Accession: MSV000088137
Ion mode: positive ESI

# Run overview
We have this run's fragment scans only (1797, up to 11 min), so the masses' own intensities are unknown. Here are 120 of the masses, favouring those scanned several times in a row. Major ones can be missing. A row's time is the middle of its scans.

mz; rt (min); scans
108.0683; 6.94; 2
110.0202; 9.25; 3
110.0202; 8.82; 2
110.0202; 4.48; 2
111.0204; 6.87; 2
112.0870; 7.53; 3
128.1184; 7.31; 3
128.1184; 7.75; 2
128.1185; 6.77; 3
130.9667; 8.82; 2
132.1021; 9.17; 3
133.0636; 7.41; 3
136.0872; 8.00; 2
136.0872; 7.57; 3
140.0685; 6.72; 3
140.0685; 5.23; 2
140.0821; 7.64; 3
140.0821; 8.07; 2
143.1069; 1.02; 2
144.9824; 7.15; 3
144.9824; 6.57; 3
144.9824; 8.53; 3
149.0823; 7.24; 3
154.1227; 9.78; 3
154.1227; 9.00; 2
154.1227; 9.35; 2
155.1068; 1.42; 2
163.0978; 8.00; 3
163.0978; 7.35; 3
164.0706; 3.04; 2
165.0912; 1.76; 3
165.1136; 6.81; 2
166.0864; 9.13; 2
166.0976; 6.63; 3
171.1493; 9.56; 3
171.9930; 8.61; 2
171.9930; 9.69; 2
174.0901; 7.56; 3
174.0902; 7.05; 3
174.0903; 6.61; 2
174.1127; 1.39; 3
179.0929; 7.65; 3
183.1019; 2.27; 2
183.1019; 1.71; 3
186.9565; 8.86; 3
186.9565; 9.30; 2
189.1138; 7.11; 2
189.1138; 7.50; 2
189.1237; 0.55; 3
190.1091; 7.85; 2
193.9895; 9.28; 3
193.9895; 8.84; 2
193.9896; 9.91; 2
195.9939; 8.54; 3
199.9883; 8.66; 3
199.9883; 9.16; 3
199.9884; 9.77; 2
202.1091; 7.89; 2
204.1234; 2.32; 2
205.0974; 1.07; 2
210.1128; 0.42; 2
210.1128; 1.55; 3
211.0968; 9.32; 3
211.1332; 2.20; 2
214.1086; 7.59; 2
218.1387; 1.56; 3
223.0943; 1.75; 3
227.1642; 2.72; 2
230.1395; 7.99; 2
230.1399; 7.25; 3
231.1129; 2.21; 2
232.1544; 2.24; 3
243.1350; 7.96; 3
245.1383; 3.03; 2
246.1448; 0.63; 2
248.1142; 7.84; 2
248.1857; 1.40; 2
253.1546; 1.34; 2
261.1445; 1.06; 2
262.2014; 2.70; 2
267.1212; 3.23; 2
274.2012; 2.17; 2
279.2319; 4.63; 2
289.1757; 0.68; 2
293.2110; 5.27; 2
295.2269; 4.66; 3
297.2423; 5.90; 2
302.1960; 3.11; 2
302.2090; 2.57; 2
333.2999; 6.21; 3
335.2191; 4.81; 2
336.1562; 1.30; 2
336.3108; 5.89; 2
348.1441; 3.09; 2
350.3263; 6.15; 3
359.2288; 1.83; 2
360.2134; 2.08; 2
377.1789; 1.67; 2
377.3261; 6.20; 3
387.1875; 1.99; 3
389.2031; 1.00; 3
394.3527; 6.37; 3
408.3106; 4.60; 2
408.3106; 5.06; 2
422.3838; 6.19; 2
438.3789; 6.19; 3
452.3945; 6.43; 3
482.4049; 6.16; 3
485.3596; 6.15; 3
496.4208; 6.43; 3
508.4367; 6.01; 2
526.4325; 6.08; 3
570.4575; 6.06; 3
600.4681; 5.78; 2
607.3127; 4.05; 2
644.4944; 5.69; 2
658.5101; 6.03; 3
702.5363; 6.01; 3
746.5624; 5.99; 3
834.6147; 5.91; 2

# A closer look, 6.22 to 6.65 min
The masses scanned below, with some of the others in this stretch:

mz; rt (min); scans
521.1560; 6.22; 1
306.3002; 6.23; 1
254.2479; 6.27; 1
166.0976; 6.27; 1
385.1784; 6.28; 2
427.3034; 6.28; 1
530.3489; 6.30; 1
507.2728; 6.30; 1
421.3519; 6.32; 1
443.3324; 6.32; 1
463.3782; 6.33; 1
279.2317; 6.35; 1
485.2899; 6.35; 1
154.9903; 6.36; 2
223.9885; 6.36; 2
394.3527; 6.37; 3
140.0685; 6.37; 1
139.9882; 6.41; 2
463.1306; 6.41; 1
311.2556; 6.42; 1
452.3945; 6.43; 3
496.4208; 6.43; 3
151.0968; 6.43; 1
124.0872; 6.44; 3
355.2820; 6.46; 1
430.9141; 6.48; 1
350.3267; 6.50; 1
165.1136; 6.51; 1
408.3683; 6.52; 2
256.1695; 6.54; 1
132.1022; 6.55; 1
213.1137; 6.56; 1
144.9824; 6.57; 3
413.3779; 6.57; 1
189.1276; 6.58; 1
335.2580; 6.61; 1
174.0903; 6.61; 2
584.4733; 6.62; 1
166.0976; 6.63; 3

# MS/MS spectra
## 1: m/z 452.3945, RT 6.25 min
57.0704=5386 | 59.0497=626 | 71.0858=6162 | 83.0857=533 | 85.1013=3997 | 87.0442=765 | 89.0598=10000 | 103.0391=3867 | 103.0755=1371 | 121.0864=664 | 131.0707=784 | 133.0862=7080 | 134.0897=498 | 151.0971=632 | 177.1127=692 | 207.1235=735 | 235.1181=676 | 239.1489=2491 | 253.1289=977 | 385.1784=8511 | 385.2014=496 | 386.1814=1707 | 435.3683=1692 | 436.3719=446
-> [M+NH4]+ of C24H50O6; a weak lead is CCCCCCCCCCCCCCOCCOCCOCCOCCOCCO or something close to it. (p = 0.57). Class: Organooxygen compounds.
Peak formulas, by exact mass:
- m/z 57.0704 C4H9+
- m/z 59.0497 C3H7O+
- m/z 71.0858 C5H11+
- m/z 83.0857 C6H11+
- m/z 85.1013 C6H13+
- m/z 87.0442 C4H7O2+
- m/z 103.0391 C4H7O3+
- m/z 103.0755 C5H11O2+
- m/z 121.0864 C5H13O3+
- m/z 131.0707 C6H11O3+
- m/z 151.0971 C6H15O4+
- m/z 207.1235 C9H19O5+
- m/z 239.1489 C10H23O6+
- m/z 435.3683 C24H51O6+ loss of NH3

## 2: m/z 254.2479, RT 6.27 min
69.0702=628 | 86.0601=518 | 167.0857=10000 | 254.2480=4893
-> Composition C16H32NO+; not identified further. A better scan would help confirm this. Some main peaks are unassigned, so the spectrum may be mixed.

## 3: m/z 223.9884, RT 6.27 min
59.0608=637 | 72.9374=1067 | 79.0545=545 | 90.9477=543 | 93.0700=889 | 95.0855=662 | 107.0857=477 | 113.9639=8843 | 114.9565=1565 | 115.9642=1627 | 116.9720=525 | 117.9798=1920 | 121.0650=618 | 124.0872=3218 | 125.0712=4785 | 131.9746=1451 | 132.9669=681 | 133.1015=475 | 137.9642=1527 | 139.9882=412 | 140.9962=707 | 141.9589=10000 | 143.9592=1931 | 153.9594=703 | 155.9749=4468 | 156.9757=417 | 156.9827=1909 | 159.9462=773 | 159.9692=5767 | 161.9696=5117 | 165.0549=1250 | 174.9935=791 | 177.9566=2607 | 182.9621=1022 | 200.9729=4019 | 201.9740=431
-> Likely inorganic or metal-containing ion. (p = 0.80)

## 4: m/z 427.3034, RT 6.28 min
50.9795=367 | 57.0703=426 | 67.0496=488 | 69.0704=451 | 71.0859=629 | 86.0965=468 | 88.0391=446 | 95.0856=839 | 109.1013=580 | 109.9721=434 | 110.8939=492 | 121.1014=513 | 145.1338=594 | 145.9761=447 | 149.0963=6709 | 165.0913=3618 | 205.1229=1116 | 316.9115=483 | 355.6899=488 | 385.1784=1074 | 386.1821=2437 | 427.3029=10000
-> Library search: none. No confident formula. Low-mass fragments fit 165.0913 C10H13O2+, 149.0963 C10H13O+, 145.1338 C7H17N2O+, 121.1014 C9H13+, 109.1013 C8H13+, 95.0856 C7H11+, 88.0391 C3H6NO2+, 86.0965 C5H12N+, 71.0859 C5H11+, 69.0704 C5H9+, 57.0703 C4H9+.

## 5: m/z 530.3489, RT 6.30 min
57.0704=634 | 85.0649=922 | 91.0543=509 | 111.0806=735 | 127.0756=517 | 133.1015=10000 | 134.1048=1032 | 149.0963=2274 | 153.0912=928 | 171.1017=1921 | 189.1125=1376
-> Likely formula C31H44O6 ([M+NH4]+, ion C31H48NO6+). (p = 0.89). Class: Benzene and substituted derivatives.
Peak formulas, by exact mass:
- m/z 57.0704 C4H9+
- m/z 85.0649 C5H9O+
- m/z 91.0543 C7H7+
- m/z 111.0806 C7H11O+
- m/z 127.0756 C7H11O2+
- m/z 133.1015 C10H13+
- m/z 149.0963 C10H13O+
- m/z 153.0912 C9H13O2+
- m/z 171.1017 C9H15O3+
- m/z 189.1125 C9H17O4+

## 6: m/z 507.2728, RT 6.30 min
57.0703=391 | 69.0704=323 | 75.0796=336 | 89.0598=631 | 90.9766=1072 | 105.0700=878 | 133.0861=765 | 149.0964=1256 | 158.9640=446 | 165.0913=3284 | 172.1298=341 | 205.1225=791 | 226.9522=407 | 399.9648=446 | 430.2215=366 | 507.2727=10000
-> [M+Na]+ of C29H40O6, probably CCCc1ccc(C2OC(C(O)CO)C3OC(c4ccc(CCC)cc4)OC(CCC)C3O2)cc1. This ion alone may not settle the call. (p = 0.74).
Peak formulas, by exact mass:
- m/z 57.0703 C4H9+
- m/z 69.0704 C5H9+
- m/z 75.0796 C4H11O+
- m/z 105.0700 C8H9+
- m/z 149.0964 C10H13O+
- m/z 165.0913 C10H13O2+
- m/z 205.1225 C13H17O2+
- m/z 507.2727 C29H40NaO6+ (precursor)

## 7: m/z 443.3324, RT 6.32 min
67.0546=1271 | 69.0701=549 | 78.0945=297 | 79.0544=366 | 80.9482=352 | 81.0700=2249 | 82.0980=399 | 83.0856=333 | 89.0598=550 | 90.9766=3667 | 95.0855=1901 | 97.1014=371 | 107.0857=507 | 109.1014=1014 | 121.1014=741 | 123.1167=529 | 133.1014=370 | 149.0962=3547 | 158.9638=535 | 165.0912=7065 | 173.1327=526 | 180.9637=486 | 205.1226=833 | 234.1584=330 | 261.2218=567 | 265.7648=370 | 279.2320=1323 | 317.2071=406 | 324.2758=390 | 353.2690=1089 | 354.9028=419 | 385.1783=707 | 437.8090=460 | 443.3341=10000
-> Likely formula C23H48O6 ([M+Na]+, ion C23H48NaO6+). This ion alone may not settle the call. (p = 0.78).
Peak formulas, by exact mass:
- m/z 67.0546 C5H7+
- m/z 69.0701 C5H9+
- m/z 79.0544 C6H7+
- m/z 81.0700 C6H9+
- m/z 83.0856 C6H11+
- m/z 95.0855 C7H11+
- m/z 97.1014 C7H13+
- m/z 107.0857 C8H11+
- m/z 109.1014 C8H13+
- m/z 121.1014 C9H13+
- m/z 123.1167 C9H15+
- m/z 133.1014 C10H13+
- m/z 149.0962 C10H13O+
- m/z 165.0912 C10H13O2+
- m/z 173.1327 C13H17+
- m/z 443.3341 C23H48NaO6+ (precursor)

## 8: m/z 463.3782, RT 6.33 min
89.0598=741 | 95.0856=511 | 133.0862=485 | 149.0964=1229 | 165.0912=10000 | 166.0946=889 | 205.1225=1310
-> Composition C29H51O4+; not identified further. (p = 0.95). Class: Prenol lipids.
Peak formulas, by exact mass:
- m/z 95.0856 C7H11+
- m/z 149.0964 C10H13O+
- m/z 165.0912 C10H13O2+
- m/z 205.1225 C13H17O2+

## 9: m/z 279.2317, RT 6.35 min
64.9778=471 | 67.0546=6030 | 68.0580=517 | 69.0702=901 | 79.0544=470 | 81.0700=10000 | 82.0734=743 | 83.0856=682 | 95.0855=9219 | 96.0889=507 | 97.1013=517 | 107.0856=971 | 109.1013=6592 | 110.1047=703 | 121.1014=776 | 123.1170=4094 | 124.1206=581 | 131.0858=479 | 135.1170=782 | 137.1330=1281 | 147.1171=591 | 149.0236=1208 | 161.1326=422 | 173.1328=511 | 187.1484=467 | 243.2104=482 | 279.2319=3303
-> Composition C18H31O2+; not identified further. Possibly formed in the source. (p = 1.00).
Peak formulas, by exact mass:
- m/z 67.0546 C5H7+
- m/z 69.0702 C5H9+
- m/z 79.0544 C6H7+
- m/z 81.0700 C6H9+
- m/z 83.0856 C6H11+
- m/z 95.0855 C7H11+
- m/z 97.1013 C7H13+
- m/z 107.0856 C8H11+
- m/z 109.1013 C8H13+
- m/z 121.1014 C9H13+
- m/z 123.1170 C9H15+
- m/z 131.0858 C10H11+
- m/z 135.1170 C10H15+
- m/z 137.1330 C10H17+
- m/z 147.1171 C11H15+
- m/z 161.1326 C12H17+
- m/z 243.2104 C18H27+ loss of 2 H2O
- m/z 279.2319 C18H31O2+ (precursor)

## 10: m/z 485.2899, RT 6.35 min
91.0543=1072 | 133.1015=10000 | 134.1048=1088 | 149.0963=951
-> Elutes with scan 6, and together they fit one molecule, C29H40O6, as [M+Na]+ there and [M+H]+ here. [M+H]+ of C29H40O6; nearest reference c1(CCC)ccc(C2OC(C(O)CO)C3OC(c4ccc(CCC)cc4)OC(CCC)C3O2)cc1, or a close isomer. Class: Benzenoids > Benzene and substituted derivatives.
Peak formulas, by exact mass:
- m/z 91.0543 C7H7+
- m/z 133.1015 C10H13+
- m/z 149.0963 C10H13O+

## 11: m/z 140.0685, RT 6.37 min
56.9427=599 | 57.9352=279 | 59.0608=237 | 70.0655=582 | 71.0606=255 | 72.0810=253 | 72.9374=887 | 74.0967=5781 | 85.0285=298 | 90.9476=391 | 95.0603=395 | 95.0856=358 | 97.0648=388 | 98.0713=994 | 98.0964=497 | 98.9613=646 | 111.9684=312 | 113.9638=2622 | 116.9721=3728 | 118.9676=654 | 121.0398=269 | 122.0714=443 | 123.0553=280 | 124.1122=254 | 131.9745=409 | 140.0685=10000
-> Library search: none. No confident formula. Low-mass fragments fit 98.0713 C4H8N3+, 95.0603 C5H7N2+, 70.0655 C4H8N+.

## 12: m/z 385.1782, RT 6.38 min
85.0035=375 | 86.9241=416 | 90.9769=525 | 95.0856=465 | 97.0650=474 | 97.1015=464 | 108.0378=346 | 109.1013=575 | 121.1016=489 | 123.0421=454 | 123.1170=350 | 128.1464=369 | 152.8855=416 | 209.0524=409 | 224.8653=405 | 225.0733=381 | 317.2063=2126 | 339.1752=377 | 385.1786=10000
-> Best ion formula, uncertain: C21H30KO4+. A better scan would help confirm this.

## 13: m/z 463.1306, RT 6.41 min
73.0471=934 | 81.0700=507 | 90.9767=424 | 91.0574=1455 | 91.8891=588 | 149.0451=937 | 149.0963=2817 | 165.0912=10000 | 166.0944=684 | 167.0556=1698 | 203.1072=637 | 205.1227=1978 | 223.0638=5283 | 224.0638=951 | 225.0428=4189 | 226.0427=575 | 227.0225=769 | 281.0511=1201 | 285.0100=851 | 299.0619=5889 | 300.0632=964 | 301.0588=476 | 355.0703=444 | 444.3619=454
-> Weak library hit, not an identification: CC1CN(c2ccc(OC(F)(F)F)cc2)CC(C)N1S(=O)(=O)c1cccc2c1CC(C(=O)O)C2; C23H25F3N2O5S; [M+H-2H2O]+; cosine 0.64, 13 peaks. No confident formula. Low-mass fragments fit 149.0963 C10H13O+, 81.0700 C6H9+.

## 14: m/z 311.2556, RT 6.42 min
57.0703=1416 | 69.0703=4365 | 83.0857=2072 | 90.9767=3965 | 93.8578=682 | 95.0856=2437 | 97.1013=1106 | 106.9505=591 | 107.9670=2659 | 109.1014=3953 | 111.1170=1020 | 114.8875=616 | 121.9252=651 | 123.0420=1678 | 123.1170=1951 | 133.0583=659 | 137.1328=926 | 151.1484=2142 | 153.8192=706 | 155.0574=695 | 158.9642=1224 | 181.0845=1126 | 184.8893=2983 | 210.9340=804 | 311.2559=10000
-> Likely formula C17H36O3 ([M+Na]+, ion C17H36NaO3+). (p = 0.87). Class: Organooxygen compounds. This ion alone may not settle the call.
Peak formulas, by exact mass:
- m/z 57.0703 C4H9+
- m/z 69.0703 C5H9+
- m/z 83.0857 C6H11+
- m/z 95.0856 C7H11+
- m/z 97.1013 C7H13+
- m/z 109.1014 C8H13+
- m/z 111.1170 C8H15+
- m/z 123.1170 C9H15+
- m/z 137.1328 C10H17+
- m/z 151.1484 C11H19+
- m/z 311.2559 C17H36NaO3+ (precursor)

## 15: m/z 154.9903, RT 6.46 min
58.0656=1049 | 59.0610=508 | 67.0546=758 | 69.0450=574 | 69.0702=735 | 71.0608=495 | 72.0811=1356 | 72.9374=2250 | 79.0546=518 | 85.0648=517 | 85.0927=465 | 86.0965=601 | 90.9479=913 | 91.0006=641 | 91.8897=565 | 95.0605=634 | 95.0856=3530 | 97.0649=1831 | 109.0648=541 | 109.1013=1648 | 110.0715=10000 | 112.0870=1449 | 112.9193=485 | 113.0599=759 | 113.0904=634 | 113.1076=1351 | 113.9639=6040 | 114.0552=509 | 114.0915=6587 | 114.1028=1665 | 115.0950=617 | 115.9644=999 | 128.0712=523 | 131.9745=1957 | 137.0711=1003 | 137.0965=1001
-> Probably not a sample metabolite as such: iron adduct ion, FeC4H7N2O+. A better scan would help confirm this. (p = 0.94)

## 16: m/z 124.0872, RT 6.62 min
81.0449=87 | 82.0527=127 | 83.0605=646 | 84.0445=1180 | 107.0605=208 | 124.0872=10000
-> Composition C6H10N3+; not identified further.

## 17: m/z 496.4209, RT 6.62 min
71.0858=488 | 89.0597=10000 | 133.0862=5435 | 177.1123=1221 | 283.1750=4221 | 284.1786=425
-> Likely formula C26H54O7 ([M+NH4]+, ion C26H58NO7+). (p = 0.91). Class: Organooxygen compounds.
Peak formulas, by exact mass:
- m/z 71.0858 C5H11+
- m/z 283.1750 C12H27O7+

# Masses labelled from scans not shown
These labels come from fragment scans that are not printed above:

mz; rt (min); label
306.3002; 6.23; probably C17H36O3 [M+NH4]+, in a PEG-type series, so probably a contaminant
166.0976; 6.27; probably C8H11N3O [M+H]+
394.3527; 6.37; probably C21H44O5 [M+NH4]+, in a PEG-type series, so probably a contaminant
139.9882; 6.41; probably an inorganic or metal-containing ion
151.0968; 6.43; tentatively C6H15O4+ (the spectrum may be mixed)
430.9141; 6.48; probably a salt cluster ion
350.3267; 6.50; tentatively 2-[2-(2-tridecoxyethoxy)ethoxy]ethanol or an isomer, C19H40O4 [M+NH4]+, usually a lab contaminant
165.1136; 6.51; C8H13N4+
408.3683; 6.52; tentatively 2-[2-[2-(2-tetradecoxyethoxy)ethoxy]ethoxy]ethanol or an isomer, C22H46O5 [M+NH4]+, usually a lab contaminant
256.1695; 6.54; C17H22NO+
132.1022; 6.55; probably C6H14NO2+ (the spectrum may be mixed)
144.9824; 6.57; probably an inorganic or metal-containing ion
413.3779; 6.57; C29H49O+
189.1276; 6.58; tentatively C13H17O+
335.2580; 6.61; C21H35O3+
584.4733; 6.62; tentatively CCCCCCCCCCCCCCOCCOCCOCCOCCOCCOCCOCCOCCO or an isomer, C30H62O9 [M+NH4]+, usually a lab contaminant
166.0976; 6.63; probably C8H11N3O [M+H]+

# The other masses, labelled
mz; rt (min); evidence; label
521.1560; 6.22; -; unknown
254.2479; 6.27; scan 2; probably C16H32NO+ (the spectrum may be mixed)
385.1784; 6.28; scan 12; tentatively C21H30KO4+
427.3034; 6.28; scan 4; unknown
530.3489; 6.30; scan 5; probably C31H44O6 [M+NH4]+
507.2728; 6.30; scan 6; likely CCCc1ccc(C2OC(C(O)CO)C3OC(c4ccc(CCC)cc4)OC(CCC)C3O2)cc1, C29H40O6 [M+Na]+
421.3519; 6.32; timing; probably [M+H]+ of the molecule that gives 443.3324 (C23H48O6)
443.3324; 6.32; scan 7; probably C23H48O6 [M+Na]+
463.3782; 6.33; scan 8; C29H51O4+
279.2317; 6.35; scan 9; C18H31O2+
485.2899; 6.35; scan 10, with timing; probably [M+H]+ of the molecule that gives 507.2728 (C29H40O6)
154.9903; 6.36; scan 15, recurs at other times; probably an iron adduct ion (perhaps background, or a peak's tail)
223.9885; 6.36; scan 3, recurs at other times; probably an inorganic or metal-containing ion (perhaps background, or a peak's tail)
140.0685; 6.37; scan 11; unknown
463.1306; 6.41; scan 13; unknown
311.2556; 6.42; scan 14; probably C17H36O3 [M+Na]+
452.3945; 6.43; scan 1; tentatively CCCCCCCCCCCCCCOCCOCCOCCOCCOCCO or an isomer, C24H50O6 [M+NH4]+, usually a lab contaminant
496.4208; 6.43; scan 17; probably C26H54O7 [M+NH4]+, in a PEG-type series, so probably a contaminant
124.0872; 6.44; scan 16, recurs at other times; probably C6H10N3+ (perhaps background, or a peak's tail)
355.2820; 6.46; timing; probably [M+Na]+ of the molecule that gives 350.3267 (tentatively 2-[2-(2-tridecoxyethoxy)ethoxy]ethanol or an isomer), usually a lab contaminant
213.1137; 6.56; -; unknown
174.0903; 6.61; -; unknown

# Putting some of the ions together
- At 6.30 min, 2 masses probably come from one molecule, likely CCCc1ccc(C2OC(C(O)CO)C3OC(c4ccc(CCC)cc4)OC(CCC)C3O2)cc1 (C29H40O6): 507.2728 [M+Na]+ and 485.2899 [M+H]+.
- At 6.32 min, 2 masses probably come from one molecule, C23H48O6: 443.3324 [M+Na]+ and 421.3519 [M+H]+.
- At 6.50 min, 2 masses probably come from one molecule, tentatively 2-[2-(2-tridecoxyethoxy)ethoxy]ethanol or an isomer (C19H40O4), usually a lab contaminant: 350.3267 [M+NH4]+ and 355.2820 [M+Na]+.